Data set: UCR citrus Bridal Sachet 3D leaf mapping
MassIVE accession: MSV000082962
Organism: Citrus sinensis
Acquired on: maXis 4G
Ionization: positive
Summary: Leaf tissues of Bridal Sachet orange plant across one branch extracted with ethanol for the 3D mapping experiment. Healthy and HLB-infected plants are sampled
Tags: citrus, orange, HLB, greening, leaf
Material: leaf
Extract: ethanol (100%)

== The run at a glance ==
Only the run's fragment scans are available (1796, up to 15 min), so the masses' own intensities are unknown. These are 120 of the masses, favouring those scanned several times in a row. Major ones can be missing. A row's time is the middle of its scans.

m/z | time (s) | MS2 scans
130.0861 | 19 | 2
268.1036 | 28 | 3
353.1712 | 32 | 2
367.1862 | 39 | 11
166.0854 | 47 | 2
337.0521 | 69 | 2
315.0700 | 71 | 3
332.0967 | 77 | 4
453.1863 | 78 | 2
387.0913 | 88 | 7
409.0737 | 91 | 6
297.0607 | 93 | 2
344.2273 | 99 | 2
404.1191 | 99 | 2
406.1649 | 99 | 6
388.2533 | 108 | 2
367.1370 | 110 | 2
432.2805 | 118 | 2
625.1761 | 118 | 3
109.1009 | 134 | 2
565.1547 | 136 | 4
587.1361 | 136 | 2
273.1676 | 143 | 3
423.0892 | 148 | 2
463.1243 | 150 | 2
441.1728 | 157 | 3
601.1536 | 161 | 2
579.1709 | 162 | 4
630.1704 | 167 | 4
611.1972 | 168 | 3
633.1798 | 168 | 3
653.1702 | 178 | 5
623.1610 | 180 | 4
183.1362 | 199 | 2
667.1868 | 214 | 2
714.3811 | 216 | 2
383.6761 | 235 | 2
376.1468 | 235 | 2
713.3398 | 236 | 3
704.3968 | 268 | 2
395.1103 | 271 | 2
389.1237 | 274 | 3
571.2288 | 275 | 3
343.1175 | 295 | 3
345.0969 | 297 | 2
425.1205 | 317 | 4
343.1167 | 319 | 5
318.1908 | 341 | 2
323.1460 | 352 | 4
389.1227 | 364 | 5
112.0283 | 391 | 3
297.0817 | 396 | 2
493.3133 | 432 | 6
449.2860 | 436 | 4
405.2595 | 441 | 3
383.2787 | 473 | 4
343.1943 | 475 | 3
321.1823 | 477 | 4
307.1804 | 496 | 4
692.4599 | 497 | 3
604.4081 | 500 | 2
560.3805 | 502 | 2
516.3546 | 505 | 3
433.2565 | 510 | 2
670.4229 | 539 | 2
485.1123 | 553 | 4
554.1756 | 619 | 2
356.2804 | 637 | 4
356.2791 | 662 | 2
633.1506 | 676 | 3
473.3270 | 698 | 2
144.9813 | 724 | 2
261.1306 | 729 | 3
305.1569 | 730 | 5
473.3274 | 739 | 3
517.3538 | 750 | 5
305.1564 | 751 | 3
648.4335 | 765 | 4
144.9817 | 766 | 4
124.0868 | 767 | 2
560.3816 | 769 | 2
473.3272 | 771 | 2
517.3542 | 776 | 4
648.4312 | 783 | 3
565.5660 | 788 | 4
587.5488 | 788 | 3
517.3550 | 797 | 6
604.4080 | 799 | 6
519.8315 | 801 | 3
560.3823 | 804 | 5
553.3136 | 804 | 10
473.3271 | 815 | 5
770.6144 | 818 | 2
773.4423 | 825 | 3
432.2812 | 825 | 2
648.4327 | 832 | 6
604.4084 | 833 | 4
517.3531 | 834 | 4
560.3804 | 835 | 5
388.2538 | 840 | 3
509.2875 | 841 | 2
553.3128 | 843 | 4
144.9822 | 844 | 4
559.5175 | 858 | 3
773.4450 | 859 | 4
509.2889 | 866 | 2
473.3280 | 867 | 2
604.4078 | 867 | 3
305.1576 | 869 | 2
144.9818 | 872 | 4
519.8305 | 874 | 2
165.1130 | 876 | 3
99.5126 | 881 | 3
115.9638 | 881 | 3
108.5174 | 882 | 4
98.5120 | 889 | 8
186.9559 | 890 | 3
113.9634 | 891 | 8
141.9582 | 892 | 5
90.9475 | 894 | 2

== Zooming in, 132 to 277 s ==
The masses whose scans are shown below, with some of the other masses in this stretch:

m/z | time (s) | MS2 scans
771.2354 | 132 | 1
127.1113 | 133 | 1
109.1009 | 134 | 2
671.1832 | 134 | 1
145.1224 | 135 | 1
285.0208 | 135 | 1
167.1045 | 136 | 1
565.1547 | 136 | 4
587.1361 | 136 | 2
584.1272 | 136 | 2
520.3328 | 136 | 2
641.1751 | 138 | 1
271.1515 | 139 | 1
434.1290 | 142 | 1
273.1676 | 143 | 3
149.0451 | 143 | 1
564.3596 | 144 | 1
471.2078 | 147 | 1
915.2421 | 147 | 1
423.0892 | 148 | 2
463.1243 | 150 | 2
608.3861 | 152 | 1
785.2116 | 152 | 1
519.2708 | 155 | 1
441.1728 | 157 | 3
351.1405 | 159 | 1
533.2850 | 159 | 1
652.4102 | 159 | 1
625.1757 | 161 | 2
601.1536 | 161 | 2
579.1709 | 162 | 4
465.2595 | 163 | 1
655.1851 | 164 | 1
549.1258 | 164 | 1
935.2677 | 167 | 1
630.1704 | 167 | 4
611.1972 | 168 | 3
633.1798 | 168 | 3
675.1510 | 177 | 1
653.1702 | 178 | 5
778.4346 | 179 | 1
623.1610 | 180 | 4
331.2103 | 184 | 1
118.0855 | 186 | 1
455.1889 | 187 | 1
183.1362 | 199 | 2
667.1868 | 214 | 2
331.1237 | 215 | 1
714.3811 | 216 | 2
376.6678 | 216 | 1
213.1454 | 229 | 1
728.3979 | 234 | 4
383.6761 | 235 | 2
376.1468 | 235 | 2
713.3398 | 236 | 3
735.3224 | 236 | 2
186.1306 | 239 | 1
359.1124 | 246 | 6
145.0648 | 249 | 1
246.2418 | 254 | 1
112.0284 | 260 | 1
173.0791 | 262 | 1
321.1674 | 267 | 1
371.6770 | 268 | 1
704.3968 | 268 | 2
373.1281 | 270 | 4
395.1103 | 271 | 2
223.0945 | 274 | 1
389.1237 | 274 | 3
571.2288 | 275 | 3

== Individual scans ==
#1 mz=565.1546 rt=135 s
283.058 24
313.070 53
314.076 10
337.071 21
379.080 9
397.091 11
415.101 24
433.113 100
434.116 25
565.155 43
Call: C26H29O14+; most likely C26H28O14 as [M+H]+. No structure assigned. (p = 1.00). Likely class: Flavonoids.
Candidates for C26H28O14 [M+H]+, with the chance of each:
Isovitexin 2''-O-arabinoside, O=c1cc(-c2ccc(O)cc2)oc2cc(O)c(C3OC(CO)C(O)C(O)C3OC3OCC(O)C(O)C3O)c(O)c12, p=10%
O=c1cc(-c2ccc(O)cc2)oc2c(C3OC(CO)C(O)C(O)C3OC3OCC(O)C(O)C3O)c(O)cc(O)c12, p=6%
O=c1cc(-c2ccc(O)cc2)oc2c(C3OC(CO)C(O)C(O)C3OC3OC(CO)C(O)C3O)c(O)cc(O)c12, p=4%
none of these, p=80%
Assigned peaks:
m/z 565.155 C26H29O14+ precursor
m/z 433.113 C21H21O10+
m/z 415.101 C21H19O9+
m/z 397.091 C21H17O8+
m/z 337.071 C19H13O6+
m/z 313.070 C17H13O6+
m/z 283.058 C16H11O5+

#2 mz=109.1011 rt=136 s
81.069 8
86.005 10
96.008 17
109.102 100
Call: Ion formula probably C8H13+. This scan alone may not settle the call.

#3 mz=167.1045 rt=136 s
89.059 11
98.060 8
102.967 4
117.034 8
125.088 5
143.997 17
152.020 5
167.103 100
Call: Composition C8H16NaO2+; not identified further. This ion alone may not settle the call.

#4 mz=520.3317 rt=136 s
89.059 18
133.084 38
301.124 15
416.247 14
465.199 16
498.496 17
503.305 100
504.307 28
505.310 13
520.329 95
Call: Ion formula probably C22H50NO12+. This scan alone may not settle the call.

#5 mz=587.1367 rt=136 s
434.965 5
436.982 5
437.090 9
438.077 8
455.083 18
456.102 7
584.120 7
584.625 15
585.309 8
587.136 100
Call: Comes out with scan 1, and the two masses fit one molecule, C26H28O14, as [M+H]+ there and [M+Na]+ here. So this ion is probably C26H28NaO14+.
Assigned peaks:
m/z 587.136 C26H28NaO14+ precursor
m/z 455.083 C19H19O13+

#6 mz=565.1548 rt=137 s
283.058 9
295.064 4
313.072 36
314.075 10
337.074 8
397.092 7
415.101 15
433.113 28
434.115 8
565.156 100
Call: C26H29O14+; most likely C26H28O14 as [M+H]+. No structure assigned. (p = 0.98). Likely class: Flavonoids.
Candidates for C26H28O14 [M+H]+, with the chance of each:
Isovitexin 2''-O-arabinoside, O=c1cc(-c2ccc(O)cc2)oc2cc(O)c(C3OC(CO)C(O)C(O)C3OC3OCC(O)C(O)C3O)c(O)c12, p=10%
O=c1cc(-c2ccc(O)cc2)oc2c(C3OC(CO)C(O)C(O)C3OC3OCC(O)C(O)C3O)c(O)cc(O)c12, p=6%
O=c1cc(-c2ccc(O)cc2)oc2c(C3OC(CO)C(O)C(O)C3OC3OC(CO)C(O)C3O)c(O)cc(O)c12, p=4%
none of these, p=80%
Assigned peaks:
m/z 565.156 C26H29O14+ precursor
m/z 433.113 C21H21O10+
m/z 415.101 C21H19O9+
m/z 337.074 C12H17O11+
m/z 313.072 C17H13O6+
m/z 295.064 C10H15O10+
m/z 283.058 C16H11O5+

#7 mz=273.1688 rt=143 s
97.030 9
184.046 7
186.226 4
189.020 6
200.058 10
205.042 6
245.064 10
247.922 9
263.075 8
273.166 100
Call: Ion formula probably C12H26NaO5+. This ion alone may not settle the call.

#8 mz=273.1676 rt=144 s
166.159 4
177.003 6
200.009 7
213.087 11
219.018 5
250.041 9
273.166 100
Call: Composition C12H26NaO5+; not identified further. This ion alone may not settle the call.

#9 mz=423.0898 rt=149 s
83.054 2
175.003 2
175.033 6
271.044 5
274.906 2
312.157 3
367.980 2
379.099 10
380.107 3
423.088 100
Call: Ion formula probably C17H20NaO11+.

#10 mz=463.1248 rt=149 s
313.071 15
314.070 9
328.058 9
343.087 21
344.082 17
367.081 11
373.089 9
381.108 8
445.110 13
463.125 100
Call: Composition C22H23O11+; not identified further. This scan alone may not settle the call.

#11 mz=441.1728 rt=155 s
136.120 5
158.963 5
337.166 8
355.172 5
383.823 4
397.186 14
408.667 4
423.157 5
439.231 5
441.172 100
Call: Ion formula probably C19H30NaO10+. This scan alone may not settle the call.

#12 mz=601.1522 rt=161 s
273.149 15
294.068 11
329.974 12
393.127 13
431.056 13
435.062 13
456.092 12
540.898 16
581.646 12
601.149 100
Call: Ion formula probably C27H30NaO14+. (p = 0.60).
Assigned peaks:
m/z 601.149 C27H30NaO14+ precursor
m/z 393.127 C21H22NaO6+
m/z 273.149 C17H21O3+

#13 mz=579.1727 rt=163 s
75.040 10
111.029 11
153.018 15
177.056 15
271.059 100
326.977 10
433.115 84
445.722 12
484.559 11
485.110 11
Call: Ion formula probably C27H31O14+. (p = 0.83).
Assigned peaks:
m/z 485.110 C24H21O11+
m/z 433.115 C21H21O10+
m/z 271.059 C15H11O5+
m/z 153.018 C7H5O4+
m/z 111.029 C2H7O5+

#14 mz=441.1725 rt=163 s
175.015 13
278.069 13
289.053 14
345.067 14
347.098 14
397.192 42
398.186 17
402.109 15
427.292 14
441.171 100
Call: Ion formula probably C19H30NaO10+. This scan alone may not settle the call. Some main peaks are unassigned, so the spectrum may be mixed.

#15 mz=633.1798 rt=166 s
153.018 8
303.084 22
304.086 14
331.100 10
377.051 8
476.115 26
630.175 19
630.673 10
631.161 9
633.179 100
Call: Likely COc1cc(C2CC(=O)c3c(O)cc(OC4OC(CO)C(O)C(O)C4OC4OC(C)C(O)C(O)C4O)cc3O2)ccc1O or a close isomer (C28H34O15, [M+Na]+). (p = 0.80).
Assigned peaks:
m/z 633.179 C28H34NaO15+ precursor
m/z 153.018 C7H5O4+

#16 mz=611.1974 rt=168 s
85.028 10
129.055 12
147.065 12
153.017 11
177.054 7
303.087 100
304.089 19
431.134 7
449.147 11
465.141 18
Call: Appears at about the same time as scan 15, and together they fit one molecule, C28H34O15, as [M+Na]+ there and [M+H]+ here. From this scan alone: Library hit: Hesperidin; C28H34O15; [M+H]+; COc1ccc(C2CC(=O)c3c(O)cc(OC4OC(COC5OC(C)C(O)C(O)C5O)C(O)C(O)C4O)cc3O2)cc1O. Could also be Neohesperidin (COc1ccc(C2CC(=O)c3c(O)cc(OC4OC(CO)C(O)C(O)C4OC4OC(C)C(O)C(O)C4O)cc3O2)cc1O). Compound class: Phenylpropanoids and polyketides / Flavonoids.
Assigned peaks:
m/z 465.141 C22H25O11+
m/z 431.134 C22H23O9+
m/z 303.087 C16H15O6+
m/z 177.054 C10H9O3+
m/z 153.017 C7H5O4+
m/z 147.065 C6H11O4+
m/z 129.055 C6H9O3+
m/z 85.028 C4H5O2+

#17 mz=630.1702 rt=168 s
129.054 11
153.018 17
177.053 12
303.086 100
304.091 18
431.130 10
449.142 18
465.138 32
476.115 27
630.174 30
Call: Formula candidates: C26H32NO17+ 0.09. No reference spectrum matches.

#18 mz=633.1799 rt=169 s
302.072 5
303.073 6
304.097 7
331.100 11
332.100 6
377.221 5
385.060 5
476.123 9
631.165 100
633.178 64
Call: Composition C28H34NaO15+; not identified further. This scan alone may not settle the call.

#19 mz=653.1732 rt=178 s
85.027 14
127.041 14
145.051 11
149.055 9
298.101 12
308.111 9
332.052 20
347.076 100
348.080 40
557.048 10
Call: Ion formula probably C29H33O17+. (p = 0.84).
Assigned peaks:
m/z 347.076 C17H15O8+
m/z 85.027 C4H5O2+

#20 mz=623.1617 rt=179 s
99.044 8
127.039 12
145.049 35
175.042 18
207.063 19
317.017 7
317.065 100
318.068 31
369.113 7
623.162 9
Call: C28H31O16+; most likely C28H30O16 as [M+H]+. No structure assigned. (p = 0.79). Likely class: Flavonoids.
Candidates for C28H30O16 [M+H]+, with the chance of each:
COc1cc(-c2oc3cc(O)cc(O)c3c(=O)c2OC2OC(COC(=O)CC(C)(O)CC(=O)O)C(O)C(O)C2O)ccc1O, p=18%
COc1cc(O)c2c(=O)c(OC3OC(COC(=O)CC(C)(O)CC(=O)O)C(O)C(O)C3O)c(-c3ccc(O)c(O)c3)oc2c1, p=4%
none of these, p=78%
Assigned peaks:
m/z 623.162 C28H31O16+ precursor
m/z 369.113 C17H21O9+
m/z 317.065 C16H13O7+
m/z 207.063 C11H11O4+
m/z 145.049 C6H9O4+
m/z 127.039 C6H7O3+
m/z 99.044 C5H7O2+

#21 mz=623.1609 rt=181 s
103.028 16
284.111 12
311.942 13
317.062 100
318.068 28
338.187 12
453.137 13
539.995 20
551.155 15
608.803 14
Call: Ion formula probably C28H31O16+. (p = 0.83).
Assigned peaks:
m/z 453.137 C21H25O11+
m/z 317.062 C16H13O7+

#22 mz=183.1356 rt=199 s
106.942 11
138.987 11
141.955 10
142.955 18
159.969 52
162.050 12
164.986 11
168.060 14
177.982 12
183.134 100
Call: Ion formula probably C9H20NaO2+. This ion alone may not settle the call. Some main peaks are unassigned, so the spectrum may be mixed.

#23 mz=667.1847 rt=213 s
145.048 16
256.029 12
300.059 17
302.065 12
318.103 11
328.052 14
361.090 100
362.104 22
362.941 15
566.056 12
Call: Ion formula probably C30H35O17+. (p = 0.84).
Candidates for C30H34O17 [M+H]+, with the chance of each:
Sudachiin B, COc1cc(-c2cc(=O)c3c(O)c(OC)c(O)c(OC)c3o2)ccc1OC1OC(COC(=O)CC(C)(O)COC=O)C(O)C(O)C1O, p=10%
Sudachiin C, COc1cc(-c2cc(=O)c3c(O)c(OC)c(OC4OC(COC(=O)CC(C)(O)COC=O)C(O)C(O)C4O)c(OC)c3o2)ccc1O, p=9%
none of these, p=81%
Assigned peaks:
m/z 361.090 C18H17O8+
m/z 145.048 C6H9O4+

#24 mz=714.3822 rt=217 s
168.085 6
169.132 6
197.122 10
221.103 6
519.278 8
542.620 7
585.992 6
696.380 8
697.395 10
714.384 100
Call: C35H52N7O9+; most likely C35H51N7O9 as [M+H]+. No structure assigned. (p = 0.92). Likely class: Carboxylic acids and derivatives. This scan alone may not settle the call.
Candidates for C35H51N7O9 [M+H]+, with the chance of each:
CC(C)C1NC(=O)C2CCCN2C(=O)C(C(C)C)NC(=O)C2CCCN2C(=O)C(C(C)O)NC(=O)CNC(=O)C(Cc2ccc(O)cc2)NC1=O (in silico), p=19%
none of these, p=81%
Assigned peaks:
m/z 714.384 C35H52N7O9+ precursor
m/z 169.132 C9H17N2O+
m/z 168.085 C5H14NO5+

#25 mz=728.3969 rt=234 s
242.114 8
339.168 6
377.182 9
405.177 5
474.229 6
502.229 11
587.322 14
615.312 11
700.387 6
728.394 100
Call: Ion formula probably C36H54N7O9+. (p = 0.64).
Candidates for C36H53N7O9 [M+H]+, with the chance of each:
CC(C)CC1NC(=O)C(Cc2ccc(O)cc2)NC(=O)CNC(=O)C(CO)NC(=O)C2CCCN2C(=O)C2CCCN2C(=O)C(CC(C)C)NC1=O, p=25%
Citrusin III, CC(C)CC1NC(=O)C2CCCN2C(=O)C(CO)NC(=O)CNC(=O)C(Cc2ccc(O)cc2)NC(=O)C2CCCN2C(=O)C(CC(C)C)NC1=O, p=12%
none of these, p=63%
Assigned peaks:
m/z 728.394 C36H54N7O9+ precursor
m/z 502.229 C24H32N5O7+

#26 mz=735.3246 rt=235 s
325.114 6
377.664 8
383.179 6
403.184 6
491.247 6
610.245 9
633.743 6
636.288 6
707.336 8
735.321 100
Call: Tentatively Citrusin II, CC1NC(=O)C2CCCN2C(=O)CNC(=O)CNC(=O)C(Cc2c[nH]c3ccccc23)NC(=O)C(Cc2ccccc2)NC(=O)C2CCCN2C1=O or a related isomer (C37H44N8O7, [M+Na]+). This scan alone may not settle the call. (p = 0.51)

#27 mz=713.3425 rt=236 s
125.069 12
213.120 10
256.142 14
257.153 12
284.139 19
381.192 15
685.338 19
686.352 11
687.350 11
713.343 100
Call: Comes out with scan 26, and the two masses fit one molecule, C37H44N8O7, as [M+Na]+ there and [M+H]+ here. So this ion is probably C37H45N8O7+.
Candidates for C37H44N8O7 [M+H]+, with the chance of each:
CC1NC(=O)CNC(=O)CNC(=O)C(Cc2ccccc2)NC(=O)C(Cc2c[nH]c3ccccc23)NC(=O)C2CCCN2C(=O)C2CCCN2C1=O (in silico), p=19%
none of these, p=81%
Assigned peaks:
m/z 713.343 C37H45N8O7+ precursor
m/z 685.338 C36H45N8O6+
m/z 284.139 C16H18N3O2+
m/z 257.153 C17H21O2+

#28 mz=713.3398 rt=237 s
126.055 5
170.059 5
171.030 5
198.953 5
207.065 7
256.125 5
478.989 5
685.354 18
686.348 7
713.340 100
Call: Appears at about the same time as scan 26, and together they fit one molecule, C37H44N8O7, as [M+Na]+ there and [M+H]+ here. That would make the ion C37H45N8O7+.
Candidates for C37H44N8O7 [M+H]+, with the chance of each:
CC1NC(=O)CNC(=O)CNC(=O)C(Cc2ccccc2)NC(=O)C(Cc2c[nH]c3ccccc23)NC(=O)C2CCCN2C(=O)C2CCCN2C1=O (in silico), p=19%
none of these, p=81%
Assigned peaks:
m/z 713.340 C37H45N8O7+ precursor
m/z 256.125 C6H18N5O6+
m/z 170.059 C11H8NO+
m/z 126.055 C6H8NO2+

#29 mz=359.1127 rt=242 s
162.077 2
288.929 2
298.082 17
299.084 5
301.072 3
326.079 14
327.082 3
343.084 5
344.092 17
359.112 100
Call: C19H19O7+; most likely C19H18O7 as [M+H]+. No structure assigned.

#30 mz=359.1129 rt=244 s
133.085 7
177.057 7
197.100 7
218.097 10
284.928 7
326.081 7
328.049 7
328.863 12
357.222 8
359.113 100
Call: Composition C19H19O7+; not identified further. This scan alone may not settle the call.

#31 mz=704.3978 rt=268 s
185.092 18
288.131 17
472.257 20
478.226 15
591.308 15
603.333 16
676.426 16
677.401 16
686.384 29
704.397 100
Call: C34H54N7O9+; most likely C34H53N7O9 as [M+H]+. No structure assigned. (p = 0.83). Likely class: Carboxylic acids and derivatives. This scan alone may not settle the call.
Assigned peaks:
m/z 704.397 C34H54N7O9+ precursor
m/z 686.384 C34H52N7O8+
m/z 591.308 C28H43N6O8+
m/z 472.257 C24H34N5O5+
m/z 185.092 C8H13N2O3+

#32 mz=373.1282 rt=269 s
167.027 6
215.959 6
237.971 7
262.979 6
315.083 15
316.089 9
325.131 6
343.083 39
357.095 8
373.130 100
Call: Ion formula probably C20H21O7+.

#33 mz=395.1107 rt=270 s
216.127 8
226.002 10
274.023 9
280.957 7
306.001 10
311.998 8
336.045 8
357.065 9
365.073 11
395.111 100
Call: Composition C20H20NaO7+; not identified further. This scan alone may not settle the call.

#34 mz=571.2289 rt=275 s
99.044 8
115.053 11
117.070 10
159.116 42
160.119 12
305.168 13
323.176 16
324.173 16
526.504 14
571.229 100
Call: Small ions: 159.116 C12H15+, 117.070 C9H9+. No confident formula. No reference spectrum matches.

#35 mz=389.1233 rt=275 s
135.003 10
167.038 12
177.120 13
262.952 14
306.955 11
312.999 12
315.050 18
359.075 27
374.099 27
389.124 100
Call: Composition C20H21O8+; not identified further. This scan alone may not settle the call.

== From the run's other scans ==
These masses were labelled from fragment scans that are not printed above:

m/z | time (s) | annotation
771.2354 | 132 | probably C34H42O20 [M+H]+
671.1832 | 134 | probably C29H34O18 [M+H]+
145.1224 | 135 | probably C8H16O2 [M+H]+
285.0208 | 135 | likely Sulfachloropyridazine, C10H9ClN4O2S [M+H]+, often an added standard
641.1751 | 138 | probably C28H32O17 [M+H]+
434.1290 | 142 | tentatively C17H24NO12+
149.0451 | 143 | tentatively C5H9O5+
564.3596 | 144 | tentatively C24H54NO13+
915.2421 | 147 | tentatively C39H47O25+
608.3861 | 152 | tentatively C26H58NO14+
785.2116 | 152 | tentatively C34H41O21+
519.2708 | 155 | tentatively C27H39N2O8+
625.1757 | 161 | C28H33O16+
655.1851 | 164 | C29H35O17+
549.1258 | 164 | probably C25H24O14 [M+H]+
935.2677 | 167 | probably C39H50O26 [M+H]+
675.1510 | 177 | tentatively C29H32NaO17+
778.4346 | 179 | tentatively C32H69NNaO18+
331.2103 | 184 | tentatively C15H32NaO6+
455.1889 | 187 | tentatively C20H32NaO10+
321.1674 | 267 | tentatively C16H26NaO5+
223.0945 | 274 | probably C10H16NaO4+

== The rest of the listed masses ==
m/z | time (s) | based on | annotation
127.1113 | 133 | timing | probably [M+H-H2O]+ of the molecule that gives 145.1224 (C8H16O2)
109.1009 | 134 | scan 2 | tentatively C8H13+
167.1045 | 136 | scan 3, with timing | probably [M+Na]+ of the molecule that gives 145.1224 (C8H16O2)
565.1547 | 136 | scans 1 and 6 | probably C26H28O14 [M+H]+
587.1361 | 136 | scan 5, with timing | probably [M+Na]+ of the molecule that gives 565.1547 (C26H28O14)
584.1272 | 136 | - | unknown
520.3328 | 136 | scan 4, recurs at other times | tentatively C22H50NO12+ (perhaps background, or a peak's tail)
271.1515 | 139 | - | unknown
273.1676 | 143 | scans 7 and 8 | tentatively C12H26NaO5+
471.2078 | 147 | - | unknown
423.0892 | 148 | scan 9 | tentatively C17H20NaO11+
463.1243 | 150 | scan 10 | probably C22H23O11+
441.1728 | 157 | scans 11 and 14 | tentatively C19H30NaO10+
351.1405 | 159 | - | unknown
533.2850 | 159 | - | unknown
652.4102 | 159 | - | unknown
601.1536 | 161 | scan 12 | tentatively C27H30NaO14+
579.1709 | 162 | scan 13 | tentatively C27H31O14+
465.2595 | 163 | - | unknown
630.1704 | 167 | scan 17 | unknown
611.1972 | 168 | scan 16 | putatively Hesperidin or an isomer, C28H34O15 [M+H]+
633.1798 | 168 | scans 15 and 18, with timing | likely COc1cc(C2CC(=O)c3c(O)cc(OC4OC(CO)C(O)C(O)C4OC4OC(C)C(O)C(O)C4O)cc3O2)ccc1O or an isomer, C28H34O15 [M+Na]+, though it may just be [M+Na]+ of the molecule that gives 611.1972 (putatively Hesperidin or an isomer)
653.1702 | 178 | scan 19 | tentatively C29H33O17+
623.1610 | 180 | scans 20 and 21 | probably C28H30O16 [M+H]+
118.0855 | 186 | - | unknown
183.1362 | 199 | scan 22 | tentatively C9H20NaO2+ (the spectrum may be mixed)
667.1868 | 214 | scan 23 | tentatively C30H35O17+
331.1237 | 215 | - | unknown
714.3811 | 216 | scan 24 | probably C35H51N7O9 [M+H]+
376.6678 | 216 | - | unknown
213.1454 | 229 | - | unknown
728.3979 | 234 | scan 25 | tentatively C36H54N7O9+
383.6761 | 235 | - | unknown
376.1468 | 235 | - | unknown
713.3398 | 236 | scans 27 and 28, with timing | probably [M+H]+ of the molecule that gives 735.3224 (tentatively Citrusin II or an isomer)
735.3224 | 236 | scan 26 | tentatively Citrusin II or an isomer, C37H44N8O7 [M+Na]+
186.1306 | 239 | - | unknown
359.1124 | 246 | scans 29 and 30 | probably C19H18O7 [M+H]+
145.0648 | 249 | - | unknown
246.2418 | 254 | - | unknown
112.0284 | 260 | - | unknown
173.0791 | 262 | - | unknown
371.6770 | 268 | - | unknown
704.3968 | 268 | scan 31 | probably C34H53N7O9 [M+H]+
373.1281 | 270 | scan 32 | tentatively C20H21O7+
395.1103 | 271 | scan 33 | probably C20H20NaO7+
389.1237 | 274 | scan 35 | probably C20H21O8+
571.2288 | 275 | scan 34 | unknown

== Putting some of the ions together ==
- At 135 s, 3 masses probably come from one molecule, C8H16O2: 145.1224 [M+H]+, 167.1045 [M+Na]+ and 127.1113 [M+H-H2O]+.
- At 136 s, 2 masses probably come from one molecule, C26H28O14: 565.1547 [M+H]+ and 587.1361 [M+Na]+.
- At 236 s, 2 masses probably come from one molecule, tentatively Citrusin II or an isomer (C37H44N8O7): 735.3224 [M+Na]+ and 713.3398 [M+H]+.